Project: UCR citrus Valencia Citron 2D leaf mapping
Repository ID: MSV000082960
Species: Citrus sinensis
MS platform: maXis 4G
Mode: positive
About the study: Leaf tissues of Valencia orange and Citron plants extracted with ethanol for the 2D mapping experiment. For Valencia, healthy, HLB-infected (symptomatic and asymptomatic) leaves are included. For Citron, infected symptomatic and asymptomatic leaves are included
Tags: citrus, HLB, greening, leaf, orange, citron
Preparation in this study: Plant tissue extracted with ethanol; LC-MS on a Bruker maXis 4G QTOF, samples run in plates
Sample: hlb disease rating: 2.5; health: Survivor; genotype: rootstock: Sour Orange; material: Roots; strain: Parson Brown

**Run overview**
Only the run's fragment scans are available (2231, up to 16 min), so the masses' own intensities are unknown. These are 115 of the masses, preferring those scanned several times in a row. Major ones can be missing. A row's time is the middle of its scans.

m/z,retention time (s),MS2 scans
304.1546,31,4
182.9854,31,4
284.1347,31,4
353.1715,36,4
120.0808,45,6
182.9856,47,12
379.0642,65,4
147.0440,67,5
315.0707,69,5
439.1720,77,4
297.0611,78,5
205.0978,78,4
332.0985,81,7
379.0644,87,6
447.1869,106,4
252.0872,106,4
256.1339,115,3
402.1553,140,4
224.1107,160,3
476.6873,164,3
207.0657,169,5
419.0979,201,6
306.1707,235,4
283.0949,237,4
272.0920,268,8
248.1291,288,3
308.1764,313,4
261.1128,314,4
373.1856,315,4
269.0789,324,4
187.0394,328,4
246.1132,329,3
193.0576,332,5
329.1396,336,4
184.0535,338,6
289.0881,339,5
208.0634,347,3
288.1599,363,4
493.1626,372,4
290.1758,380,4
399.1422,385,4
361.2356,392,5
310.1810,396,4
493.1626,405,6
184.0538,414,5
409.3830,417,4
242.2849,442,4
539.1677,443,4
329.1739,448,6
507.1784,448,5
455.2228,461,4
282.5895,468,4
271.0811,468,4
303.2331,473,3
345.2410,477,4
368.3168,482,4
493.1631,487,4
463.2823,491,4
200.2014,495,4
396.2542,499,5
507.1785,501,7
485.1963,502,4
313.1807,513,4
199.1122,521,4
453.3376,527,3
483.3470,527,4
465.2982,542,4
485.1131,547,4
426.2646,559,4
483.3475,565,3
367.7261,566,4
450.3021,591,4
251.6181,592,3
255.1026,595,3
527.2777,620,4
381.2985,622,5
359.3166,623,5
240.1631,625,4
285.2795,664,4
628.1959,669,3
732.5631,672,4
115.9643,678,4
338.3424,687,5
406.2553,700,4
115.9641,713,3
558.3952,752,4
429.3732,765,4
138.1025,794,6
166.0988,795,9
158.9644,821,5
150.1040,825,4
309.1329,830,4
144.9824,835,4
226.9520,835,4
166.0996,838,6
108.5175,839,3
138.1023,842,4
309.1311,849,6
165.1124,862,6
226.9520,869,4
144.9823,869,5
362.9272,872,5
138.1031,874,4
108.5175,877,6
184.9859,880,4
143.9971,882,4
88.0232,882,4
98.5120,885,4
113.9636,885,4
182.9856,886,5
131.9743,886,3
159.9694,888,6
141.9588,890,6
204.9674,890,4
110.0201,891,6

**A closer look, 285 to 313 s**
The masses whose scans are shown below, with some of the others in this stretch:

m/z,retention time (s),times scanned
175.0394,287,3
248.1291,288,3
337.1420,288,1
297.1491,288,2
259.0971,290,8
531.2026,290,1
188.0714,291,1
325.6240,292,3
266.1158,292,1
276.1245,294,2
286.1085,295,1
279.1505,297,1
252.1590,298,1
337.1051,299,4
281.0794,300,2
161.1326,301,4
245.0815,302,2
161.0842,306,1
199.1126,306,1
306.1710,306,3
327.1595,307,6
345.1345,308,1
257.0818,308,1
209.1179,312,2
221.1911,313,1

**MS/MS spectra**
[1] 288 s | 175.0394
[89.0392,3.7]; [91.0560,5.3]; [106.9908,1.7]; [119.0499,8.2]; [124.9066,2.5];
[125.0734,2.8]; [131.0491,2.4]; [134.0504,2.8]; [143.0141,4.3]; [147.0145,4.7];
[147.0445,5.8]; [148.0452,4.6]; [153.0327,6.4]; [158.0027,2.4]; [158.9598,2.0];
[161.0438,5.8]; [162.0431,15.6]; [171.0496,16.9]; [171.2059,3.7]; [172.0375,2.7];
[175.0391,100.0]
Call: Likely formula C10H6O3 ([M+H]+, ion C10H7O3+).

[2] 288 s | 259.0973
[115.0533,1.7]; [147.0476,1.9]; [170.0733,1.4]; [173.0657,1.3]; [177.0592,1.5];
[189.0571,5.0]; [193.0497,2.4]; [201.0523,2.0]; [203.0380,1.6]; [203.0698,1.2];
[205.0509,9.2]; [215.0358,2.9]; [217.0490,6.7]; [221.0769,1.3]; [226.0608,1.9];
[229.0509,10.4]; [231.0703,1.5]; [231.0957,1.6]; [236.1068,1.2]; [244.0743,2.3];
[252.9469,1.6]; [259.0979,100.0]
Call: Likely formula C15H14O4 ([M+H]+, ion C15H15O4+).
Fragment ions:
- 115.0533 = C9H7+
- 193.0497 = C10H9O4+ (loss of C5H6)
- 203.0698 = C12H11O3+ (loss of C3H4O)
- 205.0509 = C11H9O4+ (loss of C4H6)
- 215.0358 = C12H7O4+ (loss of C3H8)
- 217.0490 = C12H9O4+ (loss of C3H6)
- 229.0509 = C13H9O4+ (loss of C2H6)
- 259.0979 = C15H15O4+ (precursor)
Chance of each structure for C15H14O4 [M+H]+:
- Ptaeroxylin, CC1=CCc2c(cc3oc(C)cc(=O)c3c2O)OC1 0.31
- CC1=CCc2c(cc(O)c3c(=O)cc(C)oc23)OC1 0.06
- none of these 0.63

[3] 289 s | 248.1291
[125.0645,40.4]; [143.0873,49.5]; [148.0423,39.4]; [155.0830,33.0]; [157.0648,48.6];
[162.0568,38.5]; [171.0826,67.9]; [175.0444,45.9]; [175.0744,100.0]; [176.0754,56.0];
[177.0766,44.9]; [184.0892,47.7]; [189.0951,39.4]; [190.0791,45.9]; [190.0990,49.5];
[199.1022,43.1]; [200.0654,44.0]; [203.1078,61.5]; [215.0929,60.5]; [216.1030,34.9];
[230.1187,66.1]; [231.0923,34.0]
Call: Losses from the precursor: H2O to 230.1187, CH4O to 216.1030, CH3NO to 203.1078, C3H9NO2 to 157.0648. Formula candidates: C14H18NO3+ 0.92. If right, neutral C14H17NO3, [M+H]+. If C14H18NO3+: fragment formulas: 230.1187 C14H16NO2+, 216.1030 C13H14NO2+, 203.1078 C13H15O2+, 175.0744 C11H11O2+, 171.0826 C12H11O+, 162.0568 C9H8NO2+, 157.0648 C11H9O+, 143.0873 C11H11+.

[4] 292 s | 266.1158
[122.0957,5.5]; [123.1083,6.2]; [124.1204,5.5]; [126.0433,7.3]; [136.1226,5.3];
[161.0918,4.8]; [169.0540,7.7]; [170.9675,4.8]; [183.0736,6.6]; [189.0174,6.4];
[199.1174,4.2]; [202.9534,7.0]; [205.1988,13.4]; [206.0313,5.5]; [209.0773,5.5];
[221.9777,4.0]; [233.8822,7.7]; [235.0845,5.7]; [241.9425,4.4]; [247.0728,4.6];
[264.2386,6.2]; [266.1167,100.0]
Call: The ion is C15H17NNaO2+. Another ion of the same compound would help confirm this.

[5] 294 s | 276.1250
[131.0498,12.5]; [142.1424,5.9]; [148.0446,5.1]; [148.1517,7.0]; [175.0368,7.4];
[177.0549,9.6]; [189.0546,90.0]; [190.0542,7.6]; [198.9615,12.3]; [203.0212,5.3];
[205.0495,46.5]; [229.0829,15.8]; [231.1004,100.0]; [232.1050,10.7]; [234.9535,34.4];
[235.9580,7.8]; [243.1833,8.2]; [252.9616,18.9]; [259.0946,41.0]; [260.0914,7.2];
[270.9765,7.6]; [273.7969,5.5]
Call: [M+NH4]+ of C15H14O4; a weak lead is 2-(7-methoxy-2-oxochromen-8-yl)-3-methylbut-2-enal, COc1ccc2ccc(=O)oc2c1C(C=O)=C(C)C or something close to it. Class: Coumarins and derivatives.
Fragment ions:
- 131.0498 = C9H7O+
- 177.0549 = C10H9O3+ (loss of C5H9NO)
- 189.0546 = C11H9O3+ (loss of C4H9NO)
- 205.0495 = C11H9O4+ (loss of C4H9N)
- 231.1004 = C14H15O3+ (loss of CH3NO)
- 260.0914 = C14H14NO4+ (loss of CH4)
Chance of each structure for C15H14O4 [M+NH4]+:
- 2-(7-methoxy-2-oxochromen-8-yl)-3-methylbut-2-enal, COc1ccc2ccc(=O)oc2c1C(C=O)=C(C)C 0.43
- none of these 0.57

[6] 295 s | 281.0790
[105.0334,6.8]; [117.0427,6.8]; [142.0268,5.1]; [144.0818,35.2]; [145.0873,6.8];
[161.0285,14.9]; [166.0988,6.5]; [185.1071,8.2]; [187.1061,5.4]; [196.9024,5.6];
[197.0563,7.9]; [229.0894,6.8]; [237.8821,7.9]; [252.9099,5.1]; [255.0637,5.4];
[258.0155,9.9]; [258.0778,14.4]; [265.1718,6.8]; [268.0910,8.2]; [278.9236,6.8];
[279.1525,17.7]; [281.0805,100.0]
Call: The ion is C15H14NaO4+. Another ion of the same compound would help confirm this.

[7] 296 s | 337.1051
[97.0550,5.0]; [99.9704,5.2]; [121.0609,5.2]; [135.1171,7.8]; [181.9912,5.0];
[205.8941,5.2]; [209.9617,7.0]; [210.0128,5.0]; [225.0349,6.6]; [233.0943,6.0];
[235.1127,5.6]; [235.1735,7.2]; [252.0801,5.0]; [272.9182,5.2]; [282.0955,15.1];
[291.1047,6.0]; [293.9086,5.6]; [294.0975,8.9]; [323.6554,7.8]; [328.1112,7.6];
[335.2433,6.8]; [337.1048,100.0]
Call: The ion is C18H18NaO5+. Another ion of the same compound would help confirm this.

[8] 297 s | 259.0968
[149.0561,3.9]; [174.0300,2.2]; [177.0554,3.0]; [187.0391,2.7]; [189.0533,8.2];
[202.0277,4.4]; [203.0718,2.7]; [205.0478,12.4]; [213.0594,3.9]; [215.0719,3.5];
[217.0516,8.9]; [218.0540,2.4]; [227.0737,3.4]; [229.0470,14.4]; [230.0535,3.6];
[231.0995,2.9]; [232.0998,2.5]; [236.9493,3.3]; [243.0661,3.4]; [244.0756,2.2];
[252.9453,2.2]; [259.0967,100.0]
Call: The ion is C15H15O4+. A better scan would help confirm this.

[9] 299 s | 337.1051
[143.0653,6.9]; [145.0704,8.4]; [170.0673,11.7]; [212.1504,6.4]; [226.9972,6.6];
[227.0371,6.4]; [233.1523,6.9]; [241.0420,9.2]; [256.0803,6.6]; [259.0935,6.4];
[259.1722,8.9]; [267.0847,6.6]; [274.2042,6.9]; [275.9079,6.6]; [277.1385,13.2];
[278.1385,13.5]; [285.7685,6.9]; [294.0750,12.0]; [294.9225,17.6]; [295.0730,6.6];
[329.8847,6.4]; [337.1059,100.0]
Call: The ion is C18H18NaO5+. Another ion of the same compound would help confirm this.

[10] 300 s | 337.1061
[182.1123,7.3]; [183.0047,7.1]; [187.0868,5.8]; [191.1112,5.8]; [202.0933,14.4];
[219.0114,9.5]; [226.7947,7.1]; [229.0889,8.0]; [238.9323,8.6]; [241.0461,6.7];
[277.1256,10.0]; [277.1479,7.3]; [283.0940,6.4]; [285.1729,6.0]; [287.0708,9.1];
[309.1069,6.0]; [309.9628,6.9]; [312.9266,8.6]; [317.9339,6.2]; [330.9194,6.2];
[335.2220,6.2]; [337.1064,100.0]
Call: Tentative composition C18H18NaO5+. Another ion of the same compound would help confirm this.

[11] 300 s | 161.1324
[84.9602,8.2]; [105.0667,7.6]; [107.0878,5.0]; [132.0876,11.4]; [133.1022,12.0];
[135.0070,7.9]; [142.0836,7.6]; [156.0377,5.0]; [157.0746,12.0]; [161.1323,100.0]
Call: Tentative composition C12H17+.

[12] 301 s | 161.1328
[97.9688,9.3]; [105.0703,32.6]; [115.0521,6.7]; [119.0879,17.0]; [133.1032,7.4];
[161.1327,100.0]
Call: The ion is C12H17+. A better scan would help confirm this.

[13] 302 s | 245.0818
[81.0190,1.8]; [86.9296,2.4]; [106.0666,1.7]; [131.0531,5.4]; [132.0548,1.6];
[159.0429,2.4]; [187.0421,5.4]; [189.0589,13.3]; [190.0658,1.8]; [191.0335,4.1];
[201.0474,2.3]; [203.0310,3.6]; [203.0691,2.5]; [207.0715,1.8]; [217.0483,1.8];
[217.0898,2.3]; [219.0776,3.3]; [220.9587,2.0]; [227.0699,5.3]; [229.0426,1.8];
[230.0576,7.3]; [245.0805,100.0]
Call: Tentative composition C14H13O4+.

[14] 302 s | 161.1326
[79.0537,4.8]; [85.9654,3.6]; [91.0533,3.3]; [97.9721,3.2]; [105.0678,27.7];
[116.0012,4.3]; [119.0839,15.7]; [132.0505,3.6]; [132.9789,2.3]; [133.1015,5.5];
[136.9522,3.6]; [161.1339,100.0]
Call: The ion is C12H17+. A better scan would help confirm this.

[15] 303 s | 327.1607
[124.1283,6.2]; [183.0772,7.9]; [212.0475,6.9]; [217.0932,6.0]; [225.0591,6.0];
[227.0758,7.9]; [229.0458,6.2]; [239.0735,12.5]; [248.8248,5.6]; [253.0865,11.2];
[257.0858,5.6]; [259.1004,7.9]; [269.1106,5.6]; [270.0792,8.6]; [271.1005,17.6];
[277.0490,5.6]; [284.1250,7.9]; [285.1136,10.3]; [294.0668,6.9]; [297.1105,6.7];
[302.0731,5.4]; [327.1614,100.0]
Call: The ion is C20H23O4+. A better scan would help confirm this.

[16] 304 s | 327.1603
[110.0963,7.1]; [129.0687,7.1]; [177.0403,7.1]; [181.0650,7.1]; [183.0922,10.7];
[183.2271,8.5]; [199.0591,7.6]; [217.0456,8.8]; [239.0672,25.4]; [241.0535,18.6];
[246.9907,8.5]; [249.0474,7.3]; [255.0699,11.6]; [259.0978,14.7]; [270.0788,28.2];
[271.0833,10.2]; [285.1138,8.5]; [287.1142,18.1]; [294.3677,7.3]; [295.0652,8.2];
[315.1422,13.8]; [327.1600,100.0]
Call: The ion is C20H23O4+. A better scan would help confirm this. Much of the strong signal is not assigned to this ion.

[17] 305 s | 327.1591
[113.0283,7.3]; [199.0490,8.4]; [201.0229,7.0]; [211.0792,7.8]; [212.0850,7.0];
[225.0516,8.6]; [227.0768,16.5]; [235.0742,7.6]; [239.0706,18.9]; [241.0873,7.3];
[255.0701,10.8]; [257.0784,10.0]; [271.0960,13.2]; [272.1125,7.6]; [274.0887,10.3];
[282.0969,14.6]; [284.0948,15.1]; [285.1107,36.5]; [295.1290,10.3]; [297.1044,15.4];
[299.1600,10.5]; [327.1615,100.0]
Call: Tentative composition C20H23O4+.

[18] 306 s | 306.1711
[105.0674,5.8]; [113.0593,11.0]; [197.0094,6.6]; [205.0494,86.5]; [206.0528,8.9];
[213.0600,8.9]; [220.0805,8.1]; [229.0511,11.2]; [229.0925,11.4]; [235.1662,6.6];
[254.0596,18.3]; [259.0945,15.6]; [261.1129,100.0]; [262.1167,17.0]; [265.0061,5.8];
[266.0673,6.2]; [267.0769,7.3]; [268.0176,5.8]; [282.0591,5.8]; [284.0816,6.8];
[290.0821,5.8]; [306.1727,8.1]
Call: Tentative composition C17H24NO4+. A better scan would help confirm this.
Fragment ions:
- 113.0593 = C6H9O2+
- 205.0494 = C11H9O4+
- 261.1129 = C15H17O4+ (loss of C2H7N)
- 306.1727 = C17H24NO4+ (precursor)

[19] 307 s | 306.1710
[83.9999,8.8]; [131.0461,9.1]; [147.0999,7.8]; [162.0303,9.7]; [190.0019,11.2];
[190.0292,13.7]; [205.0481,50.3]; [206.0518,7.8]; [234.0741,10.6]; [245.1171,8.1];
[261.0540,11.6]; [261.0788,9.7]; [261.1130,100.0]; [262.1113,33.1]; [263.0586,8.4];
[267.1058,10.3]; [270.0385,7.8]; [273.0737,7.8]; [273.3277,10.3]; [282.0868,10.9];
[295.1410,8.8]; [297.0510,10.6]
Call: Tentative composition C17H24NO4+. A better scan would help confirm this.

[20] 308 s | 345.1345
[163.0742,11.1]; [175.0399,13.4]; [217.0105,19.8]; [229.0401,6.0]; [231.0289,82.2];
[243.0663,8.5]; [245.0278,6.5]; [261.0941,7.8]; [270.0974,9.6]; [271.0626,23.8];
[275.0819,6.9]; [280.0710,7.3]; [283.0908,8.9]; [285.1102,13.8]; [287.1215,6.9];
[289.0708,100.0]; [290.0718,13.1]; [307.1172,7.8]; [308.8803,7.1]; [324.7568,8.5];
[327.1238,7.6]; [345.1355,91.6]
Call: Tentative composition C19H21O6+. A better scan would help confirm this.
Fragment ions:
- 175.0399 = C10H7O3+
- 231.0289 = C12H7O5+
- 243.0663 = C14H11O4+
- 261.0941 = C18H13O2+
- 271.0626 = C15H11O5+ (loss of C4H10O)
- 289.0708 = C15H13O6+ (loss of C4H8)
- 307.1172 = C16H19O6+ (loss of C3H2)
- 327.1238 = C19H19O5+ (loss of H2O)
- 345.1355 = C19H21O6+ (precursor)

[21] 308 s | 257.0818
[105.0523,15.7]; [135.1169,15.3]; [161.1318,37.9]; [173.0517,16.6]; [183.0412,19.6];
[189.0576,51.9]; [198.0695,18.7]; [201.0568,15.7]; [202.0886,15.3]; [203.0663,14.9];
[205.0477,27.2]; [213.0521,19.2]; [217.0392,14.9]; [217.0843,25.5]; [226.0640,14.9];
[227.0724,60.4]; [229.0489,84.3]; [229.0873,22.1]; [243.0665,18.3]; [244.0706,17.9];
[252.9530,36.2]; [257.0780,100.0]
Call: Losses from the precursor: CO to 229.0873, CH2O to 227.0724.

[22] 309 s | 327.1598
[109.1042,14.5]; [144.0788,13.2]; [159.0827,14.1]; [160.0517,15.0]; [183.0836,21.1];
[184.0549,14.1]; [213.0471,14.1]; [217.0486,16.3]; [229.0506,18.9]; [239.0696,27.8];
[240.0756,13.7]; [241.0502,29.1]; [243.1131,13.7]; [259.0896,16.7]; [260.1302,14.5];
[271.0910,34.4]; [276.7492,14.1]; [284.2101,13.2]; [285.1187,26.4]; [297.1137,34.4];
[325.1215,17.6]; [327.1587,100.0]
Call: Likely formula C20H22O4 ([M+H]+, ion C20H23O4+). Much of the strong signal is not assigned to this ion.

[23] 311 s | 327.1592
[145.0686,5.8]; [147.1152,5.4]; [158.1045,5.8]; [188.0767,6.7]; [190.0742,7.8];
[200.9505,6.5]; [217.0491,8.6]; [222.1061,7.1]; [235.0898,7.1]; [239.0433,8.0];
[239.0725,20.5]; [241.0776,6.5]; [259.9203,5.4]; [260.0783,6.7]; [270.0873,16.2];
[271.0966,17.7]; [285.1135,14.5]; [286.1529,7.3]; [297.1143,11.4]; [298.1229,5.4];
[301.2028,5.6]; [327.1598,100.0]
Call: Tentative composition C20H23O4+.

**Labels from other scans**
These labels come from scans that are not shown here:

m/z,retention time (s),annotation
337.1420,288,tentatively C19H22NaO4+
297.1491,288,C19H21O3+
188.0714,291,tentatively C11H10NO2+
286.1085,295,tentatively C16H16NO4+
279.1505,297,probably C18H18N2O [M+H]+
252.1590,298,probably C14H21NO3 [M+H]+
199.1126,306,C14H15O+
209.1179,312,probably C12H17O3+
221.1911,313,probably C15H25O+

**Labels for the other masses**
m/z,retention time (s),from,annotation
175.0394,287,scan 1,probably C10H6O3 [M+H]+
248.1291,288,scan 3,unassigned
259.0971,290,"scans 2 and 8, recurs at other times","probably C15H14O4 [M+H]+ (perhaps background, or a peak's tail)"
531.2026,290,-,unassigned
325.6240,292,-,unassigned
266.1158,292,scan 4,probably C15H17NNaO2+
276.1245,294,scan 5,"tentatively 2-(7-methoxy-2-oxochromen-8-yl)-3-methylbut-2-enal or an isomer, C15H14O4 [M+NH4]+"
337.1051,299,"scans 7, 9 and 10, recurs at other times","probably C18H18NaO5+ (perhaps background, or a peak's tail)"
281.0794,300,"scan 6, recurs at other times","probably C15H14NaO4+ (perhaps background, or a peak's tail)"
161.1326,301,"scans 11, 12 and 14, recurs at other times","tentatively C12H17+ (perhaps background, or a peak's tail)"
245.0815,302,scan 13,tentatively C14H13O4+
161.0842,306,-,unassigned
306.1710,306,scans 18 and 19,tentatively C17H24NO4+
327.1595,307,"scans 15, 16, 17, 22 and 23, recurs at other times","probably C20H22O4 [M+H]+ (the spectrum may be mixed) (perhaps background, or a peak's tail)"
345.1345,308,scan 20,tentatively C19H21O6+
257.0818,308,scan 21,unassigned